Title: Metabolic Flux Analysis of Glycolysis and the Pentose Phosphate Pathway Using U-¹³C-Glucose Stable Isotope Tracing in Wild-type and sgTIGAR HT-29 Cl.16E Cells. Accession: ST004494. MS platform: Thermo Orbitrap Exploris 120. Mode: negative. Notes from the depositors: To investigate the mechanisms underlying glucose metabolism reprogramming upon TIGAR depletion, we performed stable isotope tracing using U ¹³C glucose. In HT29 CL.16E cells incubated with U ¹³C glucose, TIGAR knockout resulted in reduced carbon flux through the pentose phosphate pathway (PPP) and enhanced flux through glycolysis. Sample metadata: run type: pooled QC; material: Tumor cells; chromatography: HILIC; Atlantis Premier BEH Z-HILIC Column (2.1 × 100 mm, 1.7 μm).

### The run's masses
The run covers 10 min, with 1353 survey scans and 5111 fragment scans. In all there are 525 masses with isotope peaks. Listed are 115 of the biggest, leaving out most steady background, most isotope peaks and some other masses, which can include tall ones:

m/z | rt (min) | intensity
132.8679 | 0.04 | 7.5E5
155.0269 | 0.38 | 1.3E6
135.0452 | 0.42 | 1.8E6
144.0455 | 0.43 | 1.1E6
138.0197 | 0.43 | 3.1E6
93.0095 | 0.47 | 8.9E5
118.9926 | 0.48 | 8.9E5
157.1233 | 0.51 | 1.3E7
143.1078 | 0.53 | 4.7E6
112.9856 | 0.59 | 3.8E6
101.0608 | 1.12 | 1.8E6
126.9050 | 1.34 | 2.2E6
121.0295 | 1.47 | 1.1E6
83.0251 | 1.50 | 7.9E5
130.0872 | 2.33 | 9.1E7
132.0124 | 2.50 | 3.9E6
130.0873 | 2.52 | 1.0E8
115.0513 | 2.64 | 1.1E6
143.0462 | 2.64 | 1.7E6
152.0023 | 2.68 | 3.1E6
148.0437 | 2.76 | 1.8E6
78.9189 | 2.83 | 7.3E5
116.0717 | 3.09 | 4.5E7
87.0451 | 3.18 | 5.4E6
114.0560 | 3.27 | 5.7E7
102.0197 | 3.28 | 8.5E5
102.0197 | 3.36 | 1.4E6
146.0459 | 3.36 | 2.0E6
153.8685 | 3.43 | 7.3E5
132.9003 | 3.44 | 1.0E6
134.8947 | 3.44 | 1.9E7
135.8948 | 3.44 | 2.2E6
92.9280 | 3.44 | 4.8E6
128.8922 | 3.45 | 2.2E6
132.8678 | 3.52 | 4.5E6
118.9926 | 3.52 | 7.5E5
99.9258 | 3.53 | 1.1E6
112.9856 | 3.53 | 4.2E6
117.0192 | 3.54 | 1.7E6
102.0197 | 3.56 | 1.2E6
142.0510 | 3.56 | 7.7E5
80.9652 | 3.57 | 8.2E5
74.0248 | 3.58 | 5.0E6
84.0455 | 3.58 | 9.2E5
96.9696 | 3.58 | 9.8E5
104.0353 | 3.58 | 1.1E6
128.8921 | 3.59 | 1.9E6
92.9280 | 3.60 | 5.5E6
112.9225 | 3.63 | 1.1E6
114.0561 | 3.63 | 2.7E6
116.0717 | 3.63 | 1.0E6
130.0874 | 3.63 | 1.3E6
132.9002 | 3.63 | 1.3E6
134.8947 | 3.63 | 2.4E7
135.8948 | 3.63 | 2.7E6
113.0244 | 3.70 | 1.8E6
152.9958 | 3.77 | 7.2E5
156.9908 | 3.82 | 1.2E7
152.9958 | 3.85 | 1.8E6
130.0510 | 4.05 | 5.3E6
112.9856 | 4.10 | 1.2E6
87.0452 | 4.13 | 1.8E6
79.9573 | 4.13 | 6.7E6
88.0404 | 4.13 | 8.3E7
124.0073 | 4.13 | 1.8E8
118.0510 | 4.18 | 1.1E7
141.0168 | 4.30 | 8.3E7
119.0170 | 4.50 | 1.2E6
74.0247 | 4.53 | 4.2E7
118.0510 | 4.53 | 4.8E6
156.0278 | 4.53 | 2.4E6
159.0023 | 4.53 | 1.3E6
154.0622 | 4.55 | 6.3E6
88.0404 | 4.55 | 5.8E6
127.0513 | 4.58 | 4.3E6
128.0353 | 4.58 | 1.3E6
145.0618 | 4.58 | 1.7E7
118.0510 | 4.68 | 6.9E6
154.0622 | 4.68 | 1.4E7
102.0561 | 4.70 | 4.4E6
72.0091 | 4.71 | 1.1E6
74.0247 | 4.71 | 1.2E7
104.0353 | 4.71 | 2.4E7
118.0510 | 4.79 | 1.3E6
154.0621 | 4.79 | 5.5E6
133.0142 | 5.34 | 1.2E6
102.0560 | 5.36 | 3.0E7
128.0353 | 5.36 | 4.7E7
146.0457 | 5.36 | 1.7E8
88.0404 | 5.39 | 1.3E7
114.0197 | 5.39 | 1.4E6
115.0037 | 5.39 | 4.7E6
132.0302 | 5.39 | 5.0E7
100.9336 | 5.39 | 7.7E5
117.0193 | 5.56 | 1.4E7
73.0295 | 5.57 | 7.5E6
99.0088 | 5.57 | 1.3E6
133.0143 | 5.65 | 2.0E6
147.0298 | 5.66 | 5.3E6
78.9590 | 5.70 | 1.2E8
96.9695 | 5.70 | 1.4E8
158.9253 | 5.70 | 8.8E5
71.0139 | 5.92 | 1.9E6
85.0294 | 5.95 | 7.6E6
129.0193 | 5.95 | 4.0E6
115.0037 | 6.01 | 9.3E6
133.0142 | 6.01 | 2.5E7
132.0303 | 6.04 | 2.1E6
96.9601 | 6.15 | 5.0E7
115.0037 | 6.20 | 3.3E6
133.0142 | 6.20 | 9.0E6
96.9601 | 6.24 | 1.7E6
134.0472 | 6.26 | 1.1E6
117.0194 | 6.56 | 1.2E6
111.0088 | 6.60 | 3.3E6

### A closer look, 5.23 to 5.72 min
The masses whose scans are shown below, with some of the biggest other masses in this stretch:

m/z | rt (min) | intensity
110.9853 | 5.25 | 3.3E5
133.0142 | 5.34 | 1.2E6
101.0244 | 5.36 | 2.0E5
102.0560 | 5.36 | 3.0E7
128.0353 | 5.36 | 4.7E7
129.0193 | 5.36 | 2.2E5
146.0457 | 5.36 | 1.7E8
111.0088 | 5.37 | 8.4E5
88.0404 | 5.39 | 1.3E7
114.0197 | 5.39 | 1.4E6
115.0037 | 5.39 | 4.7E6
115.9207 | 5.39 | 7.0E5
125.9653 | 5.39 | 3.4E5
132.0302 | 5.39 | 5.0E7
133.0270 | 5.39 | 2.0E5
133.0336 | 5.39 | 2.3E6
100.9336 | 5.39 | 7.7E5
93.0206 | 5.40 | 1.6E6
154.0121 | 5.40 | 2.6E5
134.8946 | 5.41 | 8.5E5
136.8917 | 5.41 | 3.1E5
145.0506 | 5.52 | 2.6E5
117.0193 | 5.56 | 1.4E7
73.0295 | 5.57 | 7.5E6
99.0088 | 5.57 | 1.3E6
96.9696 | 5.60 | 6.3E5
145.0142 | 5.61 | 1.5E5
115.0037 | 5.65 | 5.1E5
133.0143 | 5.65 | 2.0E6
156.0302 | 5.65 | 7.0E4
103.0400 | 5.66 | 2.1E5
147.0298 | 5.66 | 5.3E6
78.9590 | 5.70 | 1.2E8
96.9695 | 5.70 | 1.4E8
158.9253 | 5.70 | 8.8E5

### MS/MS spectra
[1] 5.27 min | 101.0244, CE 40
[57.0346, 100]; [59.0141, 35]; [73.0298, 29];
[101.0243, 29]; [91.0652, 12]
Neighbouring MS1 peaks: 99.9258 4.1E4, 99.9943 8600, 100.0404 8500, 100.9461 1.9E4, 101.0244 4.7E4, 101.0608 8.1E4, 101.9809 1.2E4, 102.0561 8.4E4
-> Ion formula C4H5O3-; adduct and structure open.
Peak formulas, by exact mass:
m/z 101.0243 C4H5O3- (precursor)
m/z 73.0298 C3H5O2- loss of CO
m/z 59.0141 C2H3O2- loss of C2H2O
m/z 57.0346 C3H5O- loss of CO2

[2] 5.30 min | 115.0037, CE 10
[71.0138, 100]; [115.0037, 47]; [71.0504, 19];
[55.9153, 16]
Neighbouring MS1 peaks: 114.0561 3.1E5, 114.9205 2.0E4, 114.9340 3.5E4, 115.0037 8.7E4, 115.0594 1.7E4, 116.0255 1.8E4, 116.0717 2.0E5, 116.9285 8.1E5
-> Ion formula C4H3O4-; adduct and structure open.
Peak formulas, by exact mass:
m/z 115.0037 C4H3O4- (precursor)
m/z 71.0138 C3H3O2- loss of CO2

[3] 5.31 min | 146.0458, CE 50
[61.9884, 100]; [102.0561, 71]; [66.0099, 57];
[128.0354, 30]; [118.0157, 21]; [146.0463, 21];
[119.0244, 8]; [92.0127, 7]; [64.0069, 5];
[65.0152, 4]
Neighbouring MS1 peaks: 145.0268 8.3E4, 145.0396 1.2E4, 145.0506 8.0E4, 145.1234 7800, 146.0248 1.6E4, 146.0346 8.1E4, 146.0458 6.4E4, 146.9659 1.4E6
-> Ion formula C5H8NO4-; adduct and structure open. Likely class: Carboxylic acids and derivatives.
Peak formulas, by exact mass:
m/z 146.0463 C5H8NO4- (precursor)
m/z 128.0354 C5H6NO3- loss of H2O
m/z 102.0561 C4H8NO2- loss of CO2

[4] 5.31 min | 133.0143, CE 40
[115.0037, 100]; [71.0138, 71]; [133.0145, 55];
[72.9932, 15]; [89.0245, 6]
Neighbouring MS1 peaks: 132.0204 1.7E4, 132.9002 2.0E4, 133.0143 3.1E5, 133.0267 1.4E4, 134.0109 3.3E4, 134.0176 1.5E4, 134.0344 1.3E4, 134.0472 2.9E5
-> Ion formula C4H5O5-; adduct and structure open. Likely class: Hydroxy acids and derivatives.
Peak formulas, by exact mass:
m/z 133.0145 C4H5O5- (precursor)
m/z 115.0037 C4H3O4- loss of H2O
m/z 89.0245 C3H5O3- loss of CO2
m/z 72.9932 C2HO3- loss of C2H4O2
m/z 71.0138 C3H3O2- loss of CH2O3

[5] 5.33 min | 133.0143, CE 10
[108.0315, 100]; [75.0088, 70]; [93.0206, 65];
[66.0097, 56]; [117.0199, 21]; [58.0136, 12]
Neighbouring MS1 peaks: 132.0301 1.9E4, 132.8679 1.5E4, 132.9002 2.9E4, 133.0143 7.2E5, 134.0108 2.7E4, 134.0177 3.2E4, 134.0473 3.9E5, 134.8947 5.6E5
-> Likely formula C4H6O5 ([M-H]-, ion C4H5O5-).

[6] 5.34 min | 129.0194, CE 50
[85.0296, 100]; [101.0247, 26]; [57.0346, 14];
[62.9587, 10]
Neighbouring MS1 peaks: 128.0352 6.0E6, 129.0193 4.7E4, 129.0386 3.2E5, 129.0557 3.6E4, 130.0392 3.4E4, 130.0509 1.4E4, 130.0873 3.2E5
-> Ion formula C5H5O4-; adduct and structure open. Possibly formed in the source.
Peak formulas, by exact mass:
m/z 101.0247 C4H5O3- loss of CO
m/z 85.0296 C4H5O2- loss of CO2
m/z 57.0346 C3H5O- loss of C2O3

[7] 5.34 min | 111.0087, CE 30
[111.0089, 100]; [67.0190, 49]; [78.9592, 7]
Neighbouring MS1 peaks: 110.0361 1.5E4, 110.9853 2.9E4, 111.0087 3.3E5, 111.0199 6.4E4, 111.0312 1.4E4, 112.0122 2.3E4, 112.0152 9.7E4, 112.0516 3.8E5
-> Likely formula C5H4O3 ([M-H]-, ion C5H3O3-).
Structure candidates for C5H4O3 [M-H]-, most likely first:
3-Furoic acid, O=C(O)c1ccoc1 (37%)
2-Furoic acid, O=C(O)c1ccco1 (8%)
5-oxo-2H-furan-3-carbaldehyde, O=CC1=CC(=O)OC1 (4%)
Itaconic anhydride, C=C1CC(=O)OC1=O (3%)
none of these (48%)
Peak formulas, by exact mass:
m/z 111.0089 C5H3O3- (precursor)
m/z 67.0190 C4H3O- loss of CO2

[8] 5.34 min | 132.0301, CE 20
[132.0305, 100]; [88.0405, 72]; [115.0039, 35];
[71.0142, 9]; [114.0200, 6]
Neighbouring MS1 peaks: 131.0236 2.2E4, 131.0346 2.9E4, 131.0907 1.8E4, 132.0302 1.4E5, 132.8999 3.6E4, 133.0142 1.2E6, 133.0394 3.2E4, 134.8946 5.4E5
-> Ion formula C4H6NO4-; adduct and structure open. Likely class: Carboxylic acids and derivatives.
Peak formulas, by exact mass:
m/z 132.0305 C4H6NO4- (precursor)
m/z 115.0039 C4H3O4- loss of NH3
m/z 114.0200 C4H4NO3- loss of H2O
m/z 88.0405 C3H6NO2- loss of CO2
m/z 71.0142 C3H3O2- loss of CH3NO2

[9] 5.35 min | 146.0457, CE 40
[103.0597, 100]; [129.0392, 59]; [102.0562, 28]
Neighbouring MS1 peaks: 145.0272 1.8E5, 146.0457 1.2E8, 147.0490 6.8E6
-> Ion formula C5H8NO4-; adduct and structure open. Some main peaks are unassigned, so the spectrum may be mixed.

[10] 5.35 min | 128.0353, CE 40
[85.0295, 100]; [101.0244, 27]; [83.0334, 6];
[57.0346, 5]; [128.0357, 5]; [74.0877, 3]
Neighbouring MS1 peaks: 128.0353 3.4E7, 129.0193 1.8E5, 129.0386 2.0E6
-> Ion formula C5H6NO3-; adduct and structure open.
Peak formulas, by exact mass:
m/z 128.0357 C5H6NO3- (precursor)
m/z 101.0244 C4H5O3- loss of HCN
m/z 85.0295 C4H5O2- loss of HNCO
m/z 57.0346 C3H5O- loss of C2HNO2

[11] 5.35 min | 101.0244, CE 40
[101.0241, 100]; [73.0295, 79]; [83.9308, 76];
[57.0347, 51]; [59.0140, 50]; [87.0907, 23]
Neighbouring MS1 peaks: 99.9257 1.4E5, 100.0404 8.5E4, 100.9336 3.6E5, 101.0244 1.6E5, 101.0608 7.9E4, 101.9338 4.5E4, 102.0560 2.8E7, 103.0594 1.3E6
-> Ion formula C4H5O3-; adduct and structure open.
Peak formulas, by exact mass:
m/z 101.0241 C4H5O3- (precursor)
m/z 73.0295 C3H5O2- loss of CO
m/z 59.0140 C2H3O2- loss of C2H2O
m/z 57.0347 C3H5O- loss of CO2

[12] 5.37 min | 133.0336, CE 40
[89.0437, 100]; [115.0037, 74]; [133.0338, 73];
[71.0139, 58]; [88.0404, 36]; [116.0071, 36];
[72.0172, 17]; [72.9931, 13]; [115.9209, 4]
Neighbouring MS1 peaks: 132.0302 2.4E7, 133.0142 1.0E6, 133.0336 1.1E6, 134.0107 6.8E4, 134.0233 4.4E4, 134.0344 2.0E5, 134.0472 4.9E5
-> Ion formula C4H6NO4-; adduct and structure open. Likely class: Carboxylic acids and derivatives. The selected precursor is its M+1 isotope peak. The spectrum may be mixed.

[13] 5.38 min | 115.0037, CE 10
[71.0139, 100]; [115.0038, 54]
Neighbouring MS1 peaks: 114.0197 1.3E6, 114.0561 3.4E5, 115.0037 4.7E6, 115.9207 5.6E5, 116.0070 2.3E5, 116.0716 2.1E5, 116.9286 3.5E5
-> Comes out with scan 8, which has this ion among its fragments, so it may be a piece formed before the scan. Without that clue: Ion formula C4H3O4-; adduct and structure open.
Peak formulas, by exact mass:
m/z 115.0038 C4H3O4- (precursor)
m/z 71.0139 C3H3O2- loss of CO2

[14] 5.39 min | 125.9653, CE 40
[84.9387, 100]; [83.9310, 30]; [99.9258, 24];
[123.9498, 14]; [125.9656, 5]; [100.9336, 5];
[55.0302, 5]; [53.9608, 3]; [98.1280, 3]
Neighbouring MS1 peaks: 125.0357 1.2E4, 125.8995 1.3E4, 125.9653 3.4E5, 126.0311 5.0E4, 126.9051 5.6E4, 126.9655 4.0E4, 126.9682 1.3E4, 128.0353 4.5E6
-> Likely inorganic or metal-containing ion.

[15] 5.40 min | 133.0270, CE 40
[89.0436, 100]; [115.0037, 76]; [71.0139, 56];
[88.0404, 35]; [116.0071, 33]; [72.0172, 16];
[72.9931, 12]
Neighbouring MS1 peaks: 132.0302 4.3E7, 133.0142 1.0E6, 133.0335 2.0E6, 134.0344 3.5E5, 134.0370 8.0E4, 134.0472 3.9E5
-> Small ions: 72.9931 C2HO3-, 71.0139 C3H3O2-. The spectrum may be mixed.

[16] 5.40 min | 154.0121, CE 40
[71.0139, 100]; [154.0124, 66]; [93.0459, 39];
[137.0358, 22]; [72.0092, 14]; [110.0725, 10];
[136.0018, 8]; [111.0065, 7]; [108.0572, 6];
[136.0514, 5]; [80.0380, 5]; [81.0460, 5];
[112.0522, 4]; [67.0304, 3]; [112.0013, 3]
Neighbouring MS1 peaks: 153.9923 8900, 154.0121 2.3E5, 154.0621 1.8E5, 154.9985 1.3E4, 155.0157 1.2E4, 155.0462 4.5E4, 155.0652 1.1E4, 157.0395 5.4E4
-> Appears at about the same time as scan 8, and together they fit one molecule, C4H7NO4, as [M-H]- there and [M+Na-2H]- here. That would make the ion C4H5NNaO4-.
Peak formulas, by exact mass:
m/z 154.0124 C4H5NNaO4- (precursor)
m/z 136.0018 C4H3NNaO3- loss of H2O
m/z 111.0065 C3H4NaO3- loss of HNCO
m/z 72.0092 C2H2NO2- loss of C2H3NaO2
m/z 71.0139 C3H3O2- loss of CH2NNaO2

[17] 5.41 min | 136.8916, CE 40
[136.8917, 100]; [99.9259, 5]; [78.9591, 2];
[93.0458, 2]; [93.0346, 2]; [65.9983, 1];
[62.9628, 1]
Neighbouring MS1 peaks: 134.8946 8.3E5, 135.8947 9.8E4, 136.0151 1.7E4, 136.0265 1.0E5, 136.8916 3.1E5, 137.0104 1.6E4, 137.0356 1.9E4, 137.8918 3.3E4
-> No annotation.

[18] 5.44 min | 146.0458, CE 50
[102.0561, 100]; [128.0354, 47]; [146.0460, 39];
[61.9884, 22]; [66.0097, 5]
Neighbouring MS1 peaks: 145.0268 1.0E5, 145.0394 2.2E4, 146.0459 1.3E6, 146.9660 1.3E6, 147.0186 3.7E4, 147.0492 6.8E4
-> Ion formula C5H8NO4-; adduct and structure open. Likely class: Carboxylic acids and derivatives.
Peak formulas, by exact mass:
m/z 146.0460 C5H8NO4- (precursor)
m/z 128.0354 C5H6NO3- loss of H2O
m/z 102.0561 C4H8NO2- loss of CO2

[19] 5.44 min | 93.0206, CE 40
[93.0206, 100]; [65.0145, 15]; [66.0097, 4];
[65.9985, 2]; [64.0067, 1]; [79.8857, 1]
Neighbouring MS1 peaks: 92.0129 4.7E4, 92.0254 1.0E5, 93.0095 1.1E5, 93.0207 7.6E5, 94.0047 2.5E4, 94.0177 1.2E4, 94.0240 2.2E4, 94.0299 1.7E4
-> Likely formula C3H2N4 ([M-H]-, ion C3HN4-).

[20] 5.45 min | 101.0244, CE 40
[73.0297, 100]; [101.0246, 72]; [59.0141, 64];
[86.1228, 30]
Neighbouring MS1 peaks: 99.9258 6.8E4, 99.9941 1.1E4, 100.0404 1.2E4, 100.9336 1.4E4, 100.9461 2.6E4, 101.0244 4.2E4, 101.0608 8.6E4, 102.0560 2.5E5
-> Ion formula C4H5O3-; adduct and structure open.
Peak formulas, by exact mass:
m/z 101.0246 C4H5O3- (precursor)
m/z 73.0297 C3H5O2- loss of CO
m/z 59.0141 C2H3O2- loss of C2H2O

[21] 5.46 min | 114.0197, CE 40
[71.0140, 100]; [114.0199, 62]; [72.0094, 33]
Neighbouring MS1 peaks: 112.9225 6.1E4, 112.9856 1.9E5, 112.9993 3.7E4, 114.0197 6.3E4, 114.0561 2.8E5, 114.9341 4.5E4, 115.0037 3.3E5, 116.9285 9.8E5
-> Appears at about the same time as scan 8, and together they fit one molecule, C4H7NO4, as [M-H]- there and [M-H-H2O]- here. So this ion is probably C4H4NO3-.
Structure candidates for C4H5NO3 [M-H]-, most likely first:
4-oxoazetidine-2-carboxylic acid, O=C1CC(C(=O)O)N1 (45%)
1H-pyrrole-2,3,5-triol, Oc1cc(O)c(O)[nH]1 (12%)
none of these (43%)
Peak formulas, by exact mass:
m/z 114.0199 C4H4NO3- (precursor)
m/z 72.0094 C2H2NO2- loss of C2H2O
m/z 71.0140 C3H3O2- loss of HNCO

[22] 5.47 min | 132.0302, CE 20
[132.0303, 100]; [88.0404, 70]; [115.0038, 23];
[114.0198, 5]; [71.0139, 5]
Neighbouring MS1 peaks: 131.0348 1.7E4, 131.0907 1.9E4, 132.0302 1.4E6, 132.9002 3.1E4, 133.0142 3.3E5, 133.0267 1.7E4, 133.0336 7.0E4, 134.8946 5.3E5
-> Appears at about the same time as scan 16, and the two masses fit one molecule, C4H7NO4, as [M+Na-2H]- there and [M-H]- here. That would make the ion C4H6NO4-.
Peak formulas, by exact mass:
m/z 132.0303 C4H6NO4- (precursor)
m/z 115.0038 C4H3O4- loss of NH3
m/z 114.0198 C4H4NO3- loss of H2O
m/z 88.0404 C3H6NO2- loss of CO2
m/z 71.0139 C3H3O2- loss of CH3NO2

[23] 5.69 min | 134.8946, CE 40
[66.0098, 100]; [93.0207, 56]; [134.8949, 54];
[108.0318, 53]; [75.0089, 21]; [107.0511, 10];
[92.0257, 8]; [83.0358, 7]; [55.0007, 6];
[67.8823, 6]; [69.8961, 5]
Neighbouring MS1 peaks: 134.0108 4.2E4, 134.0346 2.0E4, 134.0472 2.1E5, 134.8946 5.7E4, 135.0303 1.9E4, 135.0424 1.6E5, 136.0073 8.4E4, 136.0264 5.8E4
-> Not annotated. The spectrum may be mixed.

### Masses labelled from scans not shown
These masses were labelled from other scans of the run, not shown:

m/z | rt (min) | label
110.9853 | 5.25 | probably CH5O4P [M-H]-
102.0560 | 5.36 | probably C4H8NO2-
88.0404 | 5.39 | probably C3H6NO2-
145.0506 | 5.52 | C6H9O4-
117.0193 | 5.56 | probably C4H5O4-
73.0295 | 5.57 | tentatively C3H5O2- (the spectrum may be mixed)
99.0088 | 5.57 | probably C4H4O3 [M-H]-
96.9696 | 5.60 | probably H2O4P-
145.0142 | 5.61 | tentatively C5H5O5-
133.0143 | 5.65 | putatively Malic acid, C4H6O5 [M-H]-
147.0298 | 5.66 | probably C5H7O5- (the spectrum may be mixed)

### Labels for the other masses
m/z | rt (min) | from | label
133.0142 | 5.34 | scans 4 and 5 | probably C4H6O5 [M-H]-
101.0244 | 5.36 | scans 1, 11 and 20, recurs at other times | C4H5O3- (perhaps background, or a peak's tail)
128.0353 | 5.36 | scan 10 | C5H6NO3-
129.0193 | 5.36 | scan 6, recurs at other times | C5H5O4- (perhaps background, or a peak's tail)
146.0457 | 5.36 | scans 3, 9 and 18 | C5H8NO4-
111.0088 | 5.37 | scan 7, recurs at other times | probably C5H4O3 [M-H]- (perhaps background, or a peak's tail)
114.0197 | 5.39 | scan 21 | probably C4H5NO3 [M-H]-
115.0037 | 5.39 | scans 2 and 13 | C4H3O4-
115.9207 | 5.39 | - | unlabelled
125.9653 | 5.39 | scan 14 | probably an inorganic or metal-containing ion
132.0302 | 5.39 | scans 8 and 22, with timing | probably [M-H]- of the molecule that gives 154.0121 (C4H7NO4)
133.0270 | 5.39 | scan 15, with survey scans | probably an isotope peak of 132.0302
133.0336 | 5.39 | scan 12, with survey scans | probably an isotope peak of 132.0302
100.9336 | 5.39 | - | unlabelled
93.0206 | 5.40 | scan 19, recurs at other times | probably C3H2N4 [M-H]- (perhaps background, or a peak's tail)
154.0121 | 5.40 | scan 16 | probably C4H7NO4 [M+Na-2H]-
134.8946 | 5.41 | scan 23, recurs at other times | unlabelled (perhaps background, or a peak's tail)
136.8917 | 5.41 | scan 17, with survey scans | probably an isotope peak of 134.8946
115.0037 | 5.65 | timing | probably [M-H-H2O]- of the molecule that gives 133.0143 (putatively Malic acid)
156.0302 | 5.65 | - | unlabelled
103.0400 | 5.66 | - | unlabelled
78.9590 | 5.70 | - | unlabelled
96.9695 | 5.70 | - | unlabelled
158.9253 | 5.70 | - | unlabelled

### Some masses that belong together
- At 5.40 min, 2 masses probably come from one molecule, C4H7NO4: 154.0121 [M+Na-2H]- and 132.0302 [M-H]-.
- At 5.65 min, 2 masses probably come from one molecule, putatively Malic acid (C4H6O5): 133.0143 [M-H]- and 115.0037 [M-H-H2O]-.